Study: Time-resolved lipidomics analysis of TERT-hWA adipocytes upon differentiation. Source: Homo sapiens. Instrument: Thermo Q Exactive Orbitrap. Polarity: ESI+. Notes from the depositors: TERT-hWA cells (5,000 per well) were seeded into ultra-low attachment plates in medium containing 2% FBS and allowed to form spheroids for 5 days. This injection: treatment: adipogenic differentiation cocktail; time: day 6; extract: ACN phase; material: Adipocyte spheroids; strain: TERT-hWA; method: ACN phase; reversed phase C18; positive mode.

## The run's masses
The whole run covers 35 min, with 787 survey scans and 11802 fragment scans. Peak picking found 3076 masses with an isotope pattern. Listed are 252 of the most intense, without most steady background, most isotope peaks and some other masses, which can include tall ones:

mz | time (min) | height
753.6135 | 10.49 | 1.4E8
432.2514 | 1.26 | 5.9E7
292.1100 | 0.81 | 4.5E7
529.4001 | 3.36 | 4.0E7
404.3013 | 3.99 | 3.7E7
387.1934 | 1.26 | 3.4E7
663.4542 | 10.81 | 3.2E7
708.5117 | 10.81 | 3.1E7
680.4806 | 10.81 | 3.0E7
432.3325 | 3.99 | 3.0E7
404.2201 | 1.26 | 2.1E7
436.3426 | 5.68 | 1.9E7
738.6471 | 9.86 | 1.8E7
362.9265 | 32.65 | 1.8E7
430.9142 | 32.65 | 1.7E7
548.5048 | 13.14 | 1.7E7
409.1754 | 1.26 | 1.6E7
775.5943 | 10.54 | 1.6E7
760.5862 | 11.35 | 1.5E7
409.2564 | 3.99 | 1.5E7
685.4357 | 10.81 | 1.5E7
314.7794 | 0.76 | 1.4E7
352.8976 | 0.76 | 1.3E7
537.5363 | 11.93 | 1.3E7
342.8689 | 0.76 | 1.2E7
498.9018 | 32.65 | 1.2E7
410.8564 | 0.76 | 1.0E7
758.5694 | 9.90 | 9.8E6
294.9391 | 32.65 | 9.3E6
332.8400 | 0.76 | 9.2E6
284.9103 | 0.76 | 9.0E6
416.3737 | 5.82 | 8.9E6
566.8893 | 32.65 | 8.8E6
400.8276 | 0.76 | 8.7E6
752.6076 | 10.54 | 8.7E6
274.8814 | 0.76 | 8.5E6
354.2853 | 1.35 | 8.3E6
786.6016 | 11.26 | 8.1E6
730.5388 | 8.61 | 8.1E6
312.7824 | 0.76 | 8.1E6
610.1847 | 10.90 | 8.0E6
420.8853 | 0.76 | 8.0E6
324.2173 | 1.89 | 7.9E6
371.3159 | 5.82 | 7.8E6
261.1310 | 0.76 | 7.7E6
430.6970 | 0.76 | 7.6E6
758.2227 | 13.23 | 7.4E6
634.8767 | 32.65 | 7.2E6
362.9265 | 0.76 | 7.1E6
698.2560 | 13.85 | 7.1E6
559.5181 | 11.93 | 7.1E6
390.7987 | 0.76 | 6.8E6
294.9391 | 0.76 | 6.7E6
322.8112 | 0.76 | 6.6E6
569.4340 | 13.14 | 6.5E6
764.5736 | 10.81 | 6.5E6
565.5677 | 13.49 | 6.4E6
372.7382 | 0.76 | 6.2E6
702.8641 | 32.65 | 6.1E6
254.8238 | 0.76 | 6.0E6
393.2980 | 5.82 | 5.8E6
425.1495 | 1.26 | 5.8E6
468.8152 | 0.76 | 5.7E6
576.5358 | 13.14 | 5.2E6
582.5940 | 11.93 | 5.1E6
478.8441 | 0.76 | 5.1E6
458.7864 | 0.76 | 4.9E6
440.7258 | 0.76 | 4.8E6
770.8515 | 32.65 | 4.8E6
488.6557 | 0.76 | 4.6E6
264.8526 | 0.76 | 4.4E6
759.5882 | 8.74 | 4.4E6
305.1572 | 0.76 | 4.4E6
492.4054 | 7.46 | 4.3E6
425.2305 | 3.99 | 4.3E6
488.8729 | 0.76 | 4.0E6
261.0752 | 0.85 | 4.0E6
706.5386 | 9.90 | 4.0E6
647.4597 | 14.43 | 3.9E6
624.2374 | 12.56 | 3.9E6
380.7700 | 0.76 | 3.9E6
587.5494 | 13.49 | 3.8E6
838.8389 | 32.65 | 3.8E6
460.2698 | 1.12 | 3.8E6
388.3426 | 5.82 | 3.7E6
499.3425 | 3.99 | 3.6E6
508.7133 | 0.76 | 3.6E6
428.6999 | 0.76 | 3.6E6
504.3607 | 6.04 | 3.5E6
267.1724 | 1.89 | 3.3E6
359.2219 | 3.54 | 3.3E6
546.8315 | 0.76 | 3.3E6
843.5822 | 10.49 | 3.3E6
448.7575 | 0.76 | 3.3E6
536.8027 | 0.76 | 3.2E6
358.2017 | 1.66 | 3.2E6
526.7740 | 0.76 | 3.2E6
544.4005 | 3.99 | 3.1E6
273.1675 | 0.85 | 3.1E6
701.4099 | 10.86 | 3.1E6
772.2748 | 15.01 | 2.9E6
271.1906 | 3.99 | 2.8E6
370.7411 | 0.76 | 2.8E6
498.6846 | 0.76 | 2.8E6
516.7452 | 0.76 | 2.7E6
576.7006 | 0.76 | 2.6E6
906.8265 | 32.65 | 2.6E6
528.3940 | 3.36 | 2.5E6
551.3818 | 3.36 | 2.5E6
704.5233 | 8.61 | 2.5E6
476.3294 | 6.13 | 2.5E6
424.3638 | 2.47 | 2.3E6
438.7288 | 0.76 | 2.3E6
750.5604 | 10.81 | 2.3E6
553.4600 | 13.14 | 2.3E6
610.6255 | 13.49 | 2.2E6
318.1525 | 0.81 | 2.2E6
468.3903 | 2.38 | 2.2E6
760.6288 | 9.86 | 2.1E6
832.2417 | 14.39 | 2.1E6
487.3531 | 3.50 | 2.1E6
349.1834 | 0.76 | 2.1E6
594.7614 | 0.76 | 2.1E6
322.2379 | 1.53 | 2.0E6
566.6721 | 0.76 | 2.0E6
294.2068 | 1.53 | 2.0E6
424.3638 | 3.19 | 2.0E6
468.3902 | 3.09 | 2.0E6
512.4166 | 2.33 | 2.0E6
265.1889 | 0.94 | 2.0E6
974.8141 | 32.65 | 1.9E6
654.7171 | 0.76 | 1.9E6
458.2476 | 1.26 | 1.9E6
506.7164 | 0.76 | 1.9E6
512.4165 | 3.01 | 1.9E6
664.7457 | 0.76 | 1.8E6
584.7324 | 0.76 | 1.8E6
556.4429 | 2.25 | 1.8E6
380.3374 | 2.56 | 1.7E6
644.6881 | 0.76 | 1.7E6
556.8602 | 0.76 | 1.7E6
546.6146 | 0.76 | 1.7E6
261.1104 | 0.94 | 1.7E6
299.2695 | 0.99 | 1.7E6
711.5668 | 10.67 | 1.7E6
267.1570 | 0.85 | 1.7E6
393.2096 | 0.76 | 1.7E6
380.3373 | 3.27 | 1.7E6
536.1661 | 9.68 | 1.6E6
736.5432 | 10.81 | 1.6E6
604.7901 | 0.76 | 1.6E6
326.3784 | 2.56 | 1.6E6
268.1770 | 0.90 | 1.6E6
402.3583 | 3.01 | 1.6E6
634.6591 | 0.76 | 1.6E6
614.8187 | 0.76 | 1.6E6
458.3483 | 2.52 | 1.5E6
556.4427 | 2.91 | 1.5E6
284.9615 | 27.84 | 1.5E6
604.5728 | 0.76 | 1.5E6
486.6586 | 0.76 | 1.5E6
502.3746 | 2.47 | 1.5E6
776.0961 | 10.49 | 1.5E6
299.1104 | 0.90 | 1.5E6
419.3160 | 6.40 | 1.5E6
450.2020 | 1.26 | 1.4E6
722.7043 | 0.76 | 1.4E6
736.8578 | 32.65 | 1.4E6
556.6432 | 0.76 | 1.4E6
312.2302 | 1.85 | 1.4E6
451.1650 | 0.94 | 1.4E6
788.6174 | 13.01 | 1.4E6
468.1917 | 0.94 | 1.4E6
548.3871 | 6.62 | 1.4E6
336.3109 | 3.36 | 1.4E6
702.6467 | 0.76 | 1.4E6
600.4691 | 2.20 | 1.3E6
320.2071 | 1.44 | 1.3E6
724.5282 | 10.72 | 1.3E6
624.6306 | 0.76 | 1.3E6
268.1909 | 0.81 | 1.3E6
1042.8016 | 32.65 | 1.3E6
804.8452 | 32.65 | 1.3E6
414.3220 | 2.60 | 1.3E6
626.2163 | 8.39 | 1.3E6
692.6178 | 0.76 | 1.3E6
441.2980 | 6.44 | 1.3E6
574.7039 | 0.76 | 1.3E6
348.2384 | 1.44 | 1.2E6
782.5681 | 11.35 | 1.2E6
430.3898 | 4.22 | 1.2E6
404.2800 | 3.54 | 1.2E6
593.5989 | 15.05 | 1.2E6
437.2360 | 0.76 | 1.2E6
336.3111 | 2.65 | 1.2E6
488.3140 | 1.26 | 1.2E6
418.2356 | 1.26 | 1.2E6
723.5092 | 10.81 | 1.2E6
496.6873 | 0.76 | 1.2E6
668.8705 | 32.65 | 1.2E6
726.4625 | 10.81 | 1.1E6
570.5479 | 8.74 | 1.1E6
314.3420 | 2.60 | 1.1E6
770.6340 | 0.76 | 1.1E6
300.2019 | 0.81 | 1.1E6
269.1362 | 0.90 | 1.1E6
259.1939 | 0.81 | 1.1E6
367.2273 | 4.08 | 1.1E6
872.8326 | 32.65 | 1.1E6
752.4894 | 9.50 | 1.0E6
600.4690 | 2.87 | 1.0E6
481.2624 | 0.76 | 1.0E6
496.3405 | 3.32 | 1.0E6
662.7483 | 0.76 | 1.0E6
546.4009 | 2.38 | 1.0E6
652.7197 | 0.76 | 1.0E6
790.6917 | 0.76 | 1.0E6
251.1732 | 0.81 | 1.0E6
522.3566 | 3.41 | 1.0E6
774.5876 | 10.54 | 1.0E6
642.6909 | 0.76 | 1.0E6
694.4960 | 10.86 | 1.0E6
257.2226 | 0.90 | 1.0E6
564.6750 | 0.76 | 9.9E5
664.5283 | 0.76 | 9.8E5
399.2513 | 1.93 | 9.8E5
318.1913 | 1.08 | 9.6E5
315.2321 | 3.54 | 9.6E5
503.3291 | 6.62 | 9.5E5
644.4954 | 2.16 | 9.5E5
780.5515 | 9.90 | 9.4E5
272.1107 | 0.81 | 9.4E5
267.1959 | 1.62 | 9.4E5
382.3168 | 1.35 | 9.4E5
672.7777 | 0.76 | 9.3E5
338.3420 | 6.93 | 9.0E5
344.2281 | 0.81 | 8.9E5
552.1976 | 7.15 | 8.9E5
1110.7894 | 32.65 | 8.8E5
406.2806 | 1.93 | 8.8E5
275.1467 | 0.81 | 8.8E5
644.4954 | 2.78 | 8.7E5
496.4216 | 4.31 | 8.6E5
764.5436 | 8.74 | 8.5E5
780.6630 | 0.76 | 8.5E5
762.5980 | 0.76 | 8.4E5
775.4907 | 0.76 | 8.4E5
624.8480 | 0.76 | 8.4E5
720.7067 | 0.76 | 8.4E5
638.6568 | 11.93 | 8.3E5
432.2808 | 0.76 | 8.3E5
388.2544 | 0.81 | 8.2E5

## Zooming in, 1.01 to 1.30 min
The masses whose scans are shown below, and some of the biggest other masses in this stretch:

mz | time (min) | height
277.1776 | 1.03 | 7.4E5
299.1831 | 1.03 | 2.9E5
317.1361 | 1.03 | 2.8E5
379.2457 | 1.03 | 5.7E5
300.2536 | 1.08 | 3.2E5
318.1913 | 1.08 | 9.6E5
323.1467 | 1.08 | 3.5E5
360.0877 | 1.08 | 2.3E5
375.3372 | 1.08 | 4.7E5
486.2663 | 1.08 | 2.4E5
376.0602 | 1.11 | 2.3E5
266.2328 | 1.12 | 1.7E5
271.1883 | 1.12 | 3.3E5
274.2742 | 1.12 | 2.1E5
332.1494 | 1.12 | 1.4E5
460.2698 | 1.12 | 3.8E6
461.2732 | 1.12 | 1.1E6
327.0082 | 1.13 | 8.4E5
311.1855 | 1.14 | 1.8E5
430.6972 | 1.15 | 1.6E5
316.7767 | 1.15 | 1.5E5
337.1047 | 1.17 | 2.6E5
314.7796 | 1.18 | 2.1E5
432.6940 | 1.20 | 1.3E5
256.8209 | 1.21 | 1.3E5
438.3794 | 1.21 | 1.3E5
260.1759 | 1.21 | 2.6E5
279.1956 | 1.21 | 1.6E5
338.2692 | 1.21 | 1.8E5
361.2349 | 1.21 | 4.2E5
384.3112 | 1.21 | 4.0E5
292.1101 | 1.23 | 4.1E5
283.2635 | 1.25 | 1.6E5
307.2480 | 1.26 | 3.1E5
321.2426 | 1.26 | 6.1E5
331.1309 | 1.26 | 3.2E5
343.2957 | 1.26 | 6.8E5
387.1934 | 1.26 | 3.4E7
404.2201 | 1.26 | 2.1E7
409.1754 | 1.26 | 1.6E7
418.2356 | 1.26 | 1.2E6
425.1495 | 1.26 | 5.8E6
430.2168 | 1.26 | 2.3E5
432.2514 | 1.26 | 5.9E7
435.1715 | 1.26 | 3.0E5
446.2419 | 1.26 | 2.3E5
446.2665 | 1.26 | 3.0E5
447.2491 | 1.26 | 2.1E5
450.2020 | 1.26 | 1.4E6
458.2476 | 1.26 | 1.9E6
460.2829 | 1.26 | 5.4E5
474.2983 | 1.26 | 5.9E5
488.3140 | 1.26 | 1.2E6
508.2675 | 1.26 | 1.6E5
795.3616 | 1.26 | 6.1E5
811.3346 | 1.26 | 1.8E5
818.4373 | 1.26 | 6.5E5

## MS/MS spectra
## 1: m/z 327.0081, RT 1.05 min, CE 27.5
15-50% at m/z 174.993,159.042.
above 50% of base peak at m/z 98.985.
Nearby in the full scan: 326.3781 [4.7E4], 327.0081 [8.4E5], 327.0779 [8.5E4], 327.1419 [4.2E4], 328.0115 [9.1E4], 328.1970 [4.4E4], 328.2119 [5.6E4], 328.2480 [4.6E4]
Best ion formula, uncertain: C9H19Cl3O4P+.

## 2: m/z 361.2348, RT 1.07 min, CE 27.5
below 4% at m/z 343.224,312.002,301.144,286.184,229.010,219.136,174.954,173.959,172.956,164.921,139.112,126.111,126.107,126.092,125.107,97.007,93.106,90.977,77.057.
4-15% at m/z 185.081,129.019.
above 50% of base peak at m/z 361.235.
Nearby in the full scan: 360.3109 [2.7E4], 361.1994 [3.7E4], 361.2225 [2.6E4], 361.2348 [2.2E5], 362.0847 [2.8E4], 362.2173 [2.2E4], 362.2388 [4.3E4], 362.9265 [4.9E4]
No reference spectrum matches. No confident formula. Mass differences fit H2O to 343.224. Fragments with one fitting formula: 129.019 C5H5O4+, 126.092 C7H12NO+, 125.107 C7H13N2+.

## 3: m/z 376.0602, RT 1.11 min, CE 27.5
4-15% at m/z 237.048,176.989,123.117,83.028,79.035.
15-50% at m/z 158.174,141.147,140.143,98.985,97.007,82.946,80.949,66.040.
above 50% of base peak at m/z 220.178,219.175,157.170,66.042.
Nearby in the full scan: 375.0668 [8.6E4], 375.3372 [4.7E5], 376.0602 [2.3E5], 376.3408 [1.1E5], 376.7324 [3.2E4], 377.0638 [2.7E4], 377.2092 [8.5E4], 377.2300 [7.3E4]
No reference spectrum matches. No confident formula. Fragments with one fitting formula: 157.170 C9H21N2+, 140.143 C9H18N+, 123.117 C9H15+.

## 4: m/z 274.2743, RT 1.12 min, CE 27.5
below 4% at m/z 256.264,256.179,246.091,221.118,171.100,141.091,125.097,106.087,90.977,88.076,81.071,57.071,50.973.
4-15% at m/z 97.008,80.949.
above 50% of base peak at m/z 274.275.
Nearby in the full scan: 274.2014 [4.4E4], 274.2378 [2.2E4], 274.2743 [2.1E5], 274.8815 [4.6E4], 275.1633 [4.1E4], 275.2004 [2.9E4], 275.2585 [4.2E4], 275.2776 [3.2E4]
Best ion formula, uncertain: C16H36NO2+.

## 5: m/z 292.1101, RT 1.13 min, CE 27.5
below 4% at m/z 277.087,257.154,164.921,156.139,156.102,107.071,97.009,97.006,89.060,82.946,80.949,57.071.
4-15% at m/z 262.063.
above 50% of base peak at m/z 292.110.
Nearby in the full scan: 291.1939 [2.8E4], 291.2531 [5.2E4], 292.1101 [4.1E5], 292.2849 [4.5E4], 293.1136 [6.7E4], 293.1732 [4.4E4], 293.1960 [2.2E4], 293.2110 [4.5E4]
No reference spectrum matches. No confident formula. Fragments with one fitting formula: 107.071 C4H11O3+, 89.060 C4H9O2+. Commonly read as 89.060 (polyethylene glycol unit), though other structures fit.

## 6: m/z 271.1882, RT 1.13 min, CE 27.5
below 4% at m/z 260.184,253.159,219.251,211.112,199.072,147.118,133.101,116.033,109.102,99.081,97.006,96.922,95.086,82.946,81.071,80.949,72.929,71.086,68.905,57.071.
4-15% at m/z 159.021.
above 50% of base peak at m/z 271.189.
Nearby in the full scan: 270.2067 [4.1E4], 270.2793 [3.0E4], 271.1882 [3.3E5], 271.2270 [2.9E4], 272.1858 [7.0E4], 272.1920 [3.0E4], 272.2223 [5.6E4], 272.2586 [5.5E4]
Composition C13H28NaO4+; not identified further. Another ion of the same compound would help confirm this.

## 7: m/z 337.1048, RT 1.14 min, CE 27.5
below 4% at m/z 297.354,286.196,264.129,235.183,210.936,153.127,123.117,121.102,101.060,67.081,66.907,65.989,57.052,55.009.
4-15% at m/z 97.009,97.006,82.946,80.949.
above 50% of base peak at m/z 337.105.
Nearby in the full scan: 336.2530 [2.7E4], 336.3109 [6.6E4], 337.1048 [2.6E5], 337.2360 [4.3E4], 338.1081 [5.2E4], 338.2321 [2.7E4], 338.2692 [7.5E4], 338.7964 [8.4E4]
Best ion formula, uncertain: C18H18NaO5+. Another ion of the same compound would help confirm this.

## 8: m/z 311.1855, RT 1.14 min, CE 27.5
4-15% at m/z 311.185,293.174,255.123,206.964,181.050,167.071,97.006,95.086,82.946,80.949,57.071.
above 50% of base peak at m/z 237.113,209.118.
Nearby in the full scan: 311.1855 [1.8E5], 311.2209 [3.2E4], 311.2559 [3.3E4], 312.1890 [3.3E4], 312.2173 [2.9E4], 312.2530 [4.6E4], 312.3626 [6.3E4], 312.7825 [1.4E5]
Likely formula C17H26O5 ([M+H]+, ion C17H27O5+). (p = 0.80).
Peak assignments: 57.071: C4H9+ | 95.086: C7H11+ | 167.071: C9H11O3+ | 181.050: C9H9O4+ | 209.118: C12H17O3+ | 237.113: C13H17O4+ | 255.123: C13H19O5+ | 311.185: precursor

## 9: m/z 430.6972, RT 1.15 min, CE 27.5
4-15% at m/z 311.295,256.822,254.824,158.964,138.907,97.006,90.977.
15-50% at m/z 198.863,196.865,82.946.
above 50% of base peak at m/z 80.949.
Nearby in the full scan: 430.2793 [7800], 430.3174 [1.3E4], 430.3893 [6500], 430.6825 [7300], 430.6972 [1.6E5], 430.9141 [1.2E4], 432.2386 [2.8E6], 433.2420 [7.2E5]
Reads as inorganic or metal-containing ion. (p = 0.80)

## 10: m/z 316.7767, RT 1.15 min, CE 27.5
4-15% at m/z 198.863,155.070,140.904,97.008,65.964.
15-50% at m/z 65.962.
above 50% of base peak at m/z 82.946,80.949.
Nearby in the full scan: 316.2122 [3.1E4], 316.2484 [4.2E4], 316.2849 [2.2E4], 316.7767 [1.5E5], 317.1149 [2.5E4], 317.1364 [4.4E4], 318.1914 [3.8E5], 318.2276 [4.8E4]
Reads as inorganic or metal-containing ion. (p = 0.80) The spectrum may be mixed.

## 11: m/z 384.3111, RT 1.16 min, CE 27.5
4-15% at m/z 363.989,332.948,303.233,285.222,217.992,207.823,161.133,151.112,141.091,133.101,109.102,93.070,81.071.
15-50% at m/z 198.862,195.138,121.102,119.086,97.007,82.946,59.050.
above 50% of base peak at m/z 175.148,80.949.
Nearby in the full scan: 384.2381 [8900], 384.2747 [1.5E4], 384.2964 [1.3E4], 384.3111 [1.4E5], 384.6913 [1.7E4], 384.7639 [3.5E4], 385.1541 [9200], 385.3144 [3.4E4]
Best ion formula, uncertain: C22H42NO4+. The call may need more than this one scan. (p = 0.80).
Peak assignments: 59.050: C3H7O+ | 81.071: C6H9+ | 93.070: C7H9+ | 109.102: C8H13+ | 119.086: C9H11+ | 121.102: C9H13+ | 133.101: C10H13+ | 141.091: C8H13O2+ | 151.112: C10H15O+ | 161.133: C12H17+ | 175.148: C13H19+ | 195.138: C12H19O2+ | 285.222: C20H29O+ | 303.233: C20H31O2+

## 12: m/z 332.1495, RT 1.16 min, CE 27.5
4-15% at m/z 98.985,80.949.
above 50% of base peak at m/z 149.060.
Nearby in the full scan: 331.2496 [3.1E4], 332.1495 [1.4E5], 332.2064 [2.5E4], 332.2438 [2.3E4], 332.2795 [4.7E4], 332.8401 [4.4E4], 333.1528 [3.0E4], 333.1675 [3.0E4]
Best ion formula, uncertain: C18H22NO5+. This scan alone may not settle the call. (p = 0.77) The spectrum may be mixed.
Chance of each structure for C18H18O5 [M+NH4]+: 0.14 Diethylene glycol dibenzoate, O=C(OCCOCCOC(=O)c1ccccc1)c1ccccc1 | 0.86 something else
Peak assignments: 149.060: C9H9O2+

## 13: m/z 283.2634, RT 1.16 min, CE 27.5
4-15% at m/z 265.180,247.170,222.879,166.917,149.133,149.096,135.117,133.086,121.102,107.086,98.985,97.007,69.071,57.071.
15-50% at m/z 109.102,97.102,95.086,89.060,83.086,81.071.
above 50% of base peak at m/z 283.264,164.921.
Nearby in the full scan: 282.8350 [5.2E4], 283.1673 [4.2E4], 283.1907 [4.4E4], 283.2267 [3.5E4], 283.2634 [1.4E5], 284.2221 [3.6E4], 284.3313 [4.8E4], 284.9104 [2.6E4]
Likely formula C18H34O2 ([M+H]+, ion C18H35O2+). (p = 0.89) The spectrum may be mixed.
Peak assignments: 57.071: C4H9+ | 69.071: C5H9+ | 81.071: C6H9+ | 83.086: C6H11+ | 95.086: C7H11+ | 97.102: C7H13+ | 107.086: C8H11+ | 109.102: C8H13+ | 121.102: C9H13+ | 135.117: C10H15+ | 149.133: C11H17+ | 283.264: precursor

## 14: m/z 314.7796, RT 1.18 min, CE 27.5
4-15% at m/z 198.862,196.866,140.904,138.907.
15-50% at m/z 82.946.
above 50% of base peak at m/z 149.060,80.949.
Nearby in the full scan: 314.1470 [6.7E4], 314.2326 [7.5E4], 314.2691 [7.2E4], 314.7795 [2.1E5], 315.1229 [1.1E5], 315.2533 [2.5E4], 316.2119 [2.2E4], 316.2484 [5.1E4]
Reads as inorganic or metal-containing ion. (p = 0.80) The spectrum may be mixed.

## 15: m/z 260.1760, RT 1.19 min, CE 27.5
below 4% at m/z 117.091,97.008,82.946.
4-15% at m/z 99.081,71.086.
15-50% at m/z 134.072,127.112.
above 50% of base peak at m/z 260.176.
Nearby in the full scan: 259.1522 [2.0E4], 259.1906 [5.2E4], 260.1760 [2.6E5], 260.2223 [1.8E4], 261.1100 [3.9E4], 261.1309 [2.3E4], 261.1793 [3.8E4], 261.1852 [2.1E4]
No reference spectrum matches. Candidate ion formulas, none certain: C15H22N3O+ 0.32. Fragments with one fitting formula: 134.072 C7H8N3+, 127.112 C8H15O+, 99.081 C6H11O+.

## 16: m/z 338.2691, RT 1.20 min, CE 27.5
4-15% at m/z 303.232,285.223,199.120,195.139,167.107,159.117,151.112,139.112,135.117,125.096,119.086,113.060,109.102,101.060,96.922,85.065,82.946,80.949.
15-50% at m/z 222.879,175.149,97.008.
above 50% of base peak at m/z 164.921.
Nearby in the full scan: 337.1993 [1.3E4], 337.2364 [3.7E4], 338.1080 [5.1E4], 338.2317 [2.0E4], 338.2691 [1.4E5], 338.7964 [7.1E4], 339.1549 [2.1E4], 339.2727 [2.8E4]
Composition C20H36NO3+; not identified further. Another ion of the same compound would help confirm this. Some main peaks are unassigned, so the spectrum may be mixed.

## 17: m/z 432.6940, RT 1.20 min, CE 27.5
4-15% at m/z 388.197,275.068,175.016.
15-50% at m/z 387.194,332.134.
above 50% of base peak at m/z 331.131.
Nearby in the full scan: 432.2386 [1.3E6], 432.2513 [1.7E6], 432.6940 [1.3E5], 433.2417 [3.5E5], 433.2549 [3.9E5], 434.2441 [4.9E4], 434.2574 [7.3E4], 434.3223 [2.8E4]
Reads as inorganic or metal-containing ion. This scan alone may not settle the call. (p = 0.78) The spectrum may be mixed.

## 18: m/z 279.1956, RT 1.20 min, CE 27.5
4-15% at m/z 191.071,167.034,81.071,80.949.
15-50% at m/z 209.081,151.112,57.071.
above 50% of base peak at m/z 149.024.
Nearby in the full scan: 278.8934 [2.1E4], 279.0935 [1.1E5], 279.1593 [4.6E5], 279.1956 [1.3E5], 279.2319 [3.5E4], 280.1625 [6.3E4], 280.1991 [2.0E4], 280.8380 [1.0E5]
Composition C17H27O3+; not identified further. The spectrum may be mixed.

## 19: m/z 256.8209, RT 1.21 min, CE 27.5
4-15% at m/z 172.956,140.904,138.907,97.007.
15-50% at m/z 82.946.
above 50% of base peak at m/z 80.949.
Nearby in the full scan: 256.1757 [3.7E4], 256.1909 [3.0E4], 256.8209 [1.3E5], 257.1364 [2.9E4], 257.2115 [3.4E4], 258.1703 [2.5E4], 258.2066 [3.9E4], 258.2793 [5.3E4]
Reads as inorganic or metal-containing ion. (p = 0.80) The spectrum may be mixed.

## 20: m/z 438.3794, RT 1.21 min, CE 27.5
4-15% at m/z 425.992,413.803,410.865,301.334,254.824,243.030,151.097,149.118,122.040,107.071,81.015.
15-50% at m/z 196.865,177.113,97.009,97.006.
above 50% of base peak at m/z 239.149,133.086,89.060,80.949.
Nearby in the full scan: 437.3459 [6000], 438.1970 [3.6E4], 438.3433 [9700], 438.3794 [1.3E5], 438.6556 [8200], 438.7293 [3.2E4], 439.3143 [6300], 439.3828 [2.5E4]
Likely formula C23H48O6 ([M+NH4]+, ion C23H52NO6+). (p = 0.81). Class: Organooxygen compounds.
Chance of each structure for C23H48O6 [M+NH4]+: 0.15 2-[2-[2-[2-(2-tridecoxyethoxy)ethoxy]ethoxy]ethoxy]ethanol, CCCCCCCCCCCCCOCCOCCOCCOCCOCCO | 0.08 CCCCCCCCCCCC(C)OCCOCCOCCOCCOCCO (in silico) | 0.77 something else
Peak assignments: 107.071: C4H11O3+ | 149.118: C7H17O3+ | 151.097: C6H15O4+ | 239.149: C10H23O6+

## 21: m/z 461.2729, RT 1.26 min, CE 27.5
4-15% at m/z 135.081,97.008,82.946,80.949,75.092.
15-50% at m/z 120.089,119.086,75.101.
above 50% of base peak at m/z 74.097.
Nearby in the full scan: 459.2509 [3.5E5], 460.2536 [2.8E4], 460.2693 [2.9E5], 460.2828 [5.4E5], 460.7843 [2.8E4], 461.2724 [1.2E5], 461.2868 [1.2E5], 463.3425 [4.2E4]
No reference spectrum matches. No confident formula. Fragments with one fitting formula: 135.081 C9H11O+, 119.086 C9H11+. The spectrum may be mixed.

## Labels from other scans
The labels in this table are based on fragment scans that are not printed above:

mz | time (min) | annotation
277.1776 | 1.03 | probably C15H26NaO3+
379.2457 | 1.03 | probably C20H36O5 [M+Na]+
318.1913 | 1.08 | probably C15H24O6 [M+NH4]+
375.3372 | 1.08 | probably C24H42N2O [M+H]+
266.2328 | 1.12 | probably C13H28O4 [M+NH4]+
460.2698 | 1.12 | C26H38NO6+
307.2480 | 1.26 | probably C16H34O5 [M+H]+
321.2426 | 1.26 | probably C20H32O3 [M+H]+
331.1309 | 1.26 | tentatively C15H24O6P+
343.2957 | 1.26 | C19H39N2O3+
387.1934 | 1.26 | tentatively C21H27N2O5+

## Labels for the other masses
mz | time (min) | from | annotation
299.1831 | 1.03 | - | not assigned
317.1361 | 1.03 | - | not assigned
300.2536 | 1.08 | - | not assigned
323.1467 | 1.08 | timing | probably [M+Na]+ of the molecule that gives 318.1913 (C15H24O6)
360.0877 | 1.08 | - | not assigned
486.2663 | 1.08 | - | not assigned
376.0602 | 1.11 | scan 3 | not assigned
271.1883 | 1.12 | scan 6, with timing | probably [M+Na]+ of the molecule that gives 266.2328 (C13H28O4)
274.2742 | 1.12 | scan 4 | tentatively C16H36NO2+
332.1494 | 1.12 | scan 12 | tentatively C18H22NO5+ (the spectrum may be mixed)
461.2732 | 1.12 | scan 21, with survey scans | probably an isotope peak of 460.2698
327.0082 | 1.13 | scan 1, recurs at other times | tentatively C9H19Cl3O4P+ (perhaps background, or a peak's tail)
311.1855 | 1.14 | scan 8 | probably C17H26O5 [M+H]+
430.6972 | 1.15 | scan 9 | probably an inorganic or metal-containing ion
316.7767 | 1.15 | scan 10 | probably an inorganic or metal-containing ion
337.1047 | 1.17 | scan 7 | tentatively C18H18NaO5+
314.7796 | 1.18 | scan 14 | probably an inorganic or metal-containing ion
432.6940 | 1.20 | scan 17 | probably an inorganic or metal-containing ion
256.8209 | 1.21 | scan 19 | probably an inorganic or metal-containing ion
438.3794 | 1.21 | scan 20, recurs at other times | probably C23H48O6 [M+NH4]+ (perhaps background, or a peak's tail)
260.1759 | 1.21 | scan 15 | not assigned
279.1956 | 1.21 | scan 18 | probably C17H27O3+ (the spectrum may be mixed)
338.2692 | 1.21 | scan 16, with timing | probably [M+NH4]+ of the molecule that gives 321.2426 (C20H32O3)
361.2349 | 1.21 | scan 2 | not assigned
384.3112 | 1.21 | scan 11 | tentatively C22H42NO4+
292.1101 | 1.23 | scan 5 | not assigned
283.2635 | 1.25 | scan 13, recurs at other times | probably C18H34O2 [M+H]+ (the spectrum may be mixed) (perhaps background, or a peak's tail)
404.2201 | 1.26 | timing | probably [M+NH4]+ of the molecule that gives 387.1934 (tentatively C21H26N2O5)
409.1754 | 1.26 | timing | probably [M+Na]+ of the molecule that gives 387.1934 (tentatively C21H26N2O5)
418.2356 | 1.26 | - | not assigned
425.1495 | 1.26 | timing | probably [M+K]+ of the molecule that gives 387.1934 (tentatively C21H26N2O5)
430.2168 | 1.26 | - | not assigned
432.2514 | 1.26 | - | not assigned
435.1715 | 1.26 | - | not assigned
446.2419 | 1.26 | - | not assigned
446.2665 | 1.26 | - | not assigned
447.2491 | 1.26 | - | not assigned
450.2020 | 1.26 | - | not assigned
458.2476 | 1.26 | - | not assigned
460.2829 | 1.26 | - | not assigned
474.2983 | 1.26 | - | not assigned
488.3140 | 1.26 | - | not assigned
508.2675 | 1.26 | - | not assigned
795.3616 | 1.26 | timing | probably [2M+Na]+ of the molecule that gives 387.1934 (tentatively C21H26N2O5)
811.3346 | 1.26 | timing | probably [2M+K]+ of the molecule that gives 387.1934 (tentatively C21H26N2O5)
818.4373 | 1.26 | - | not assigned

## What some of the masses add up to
- At 1.08 min, 2 masses probably come from one molecule, C15H24O6: 318.1913 [M+NH4]+ and 323.1467 [M+Na]+.
- At 1.12 min, 2 masses probably come from one molecule, C13H28O4: 266.2328 [M+NH4]+ and 271.1883 [M+Na]+.
- At 1.26 min, 2 masses probably come from one molecule, C20H32O3: 321.2426 [M+H]+ and 338.2692 [M+NH4]+.
- At 1.26 min, 6 masses probably come from one molecule, C21H26N2O5: 387.1934 [M+H]+, 409.1754 [M+Na]+, 404.2201 [M+NH4]+, 425.1495 [M+K]+, 795.3616 [2M+Na]+ and 811.3346 [2M+K]+.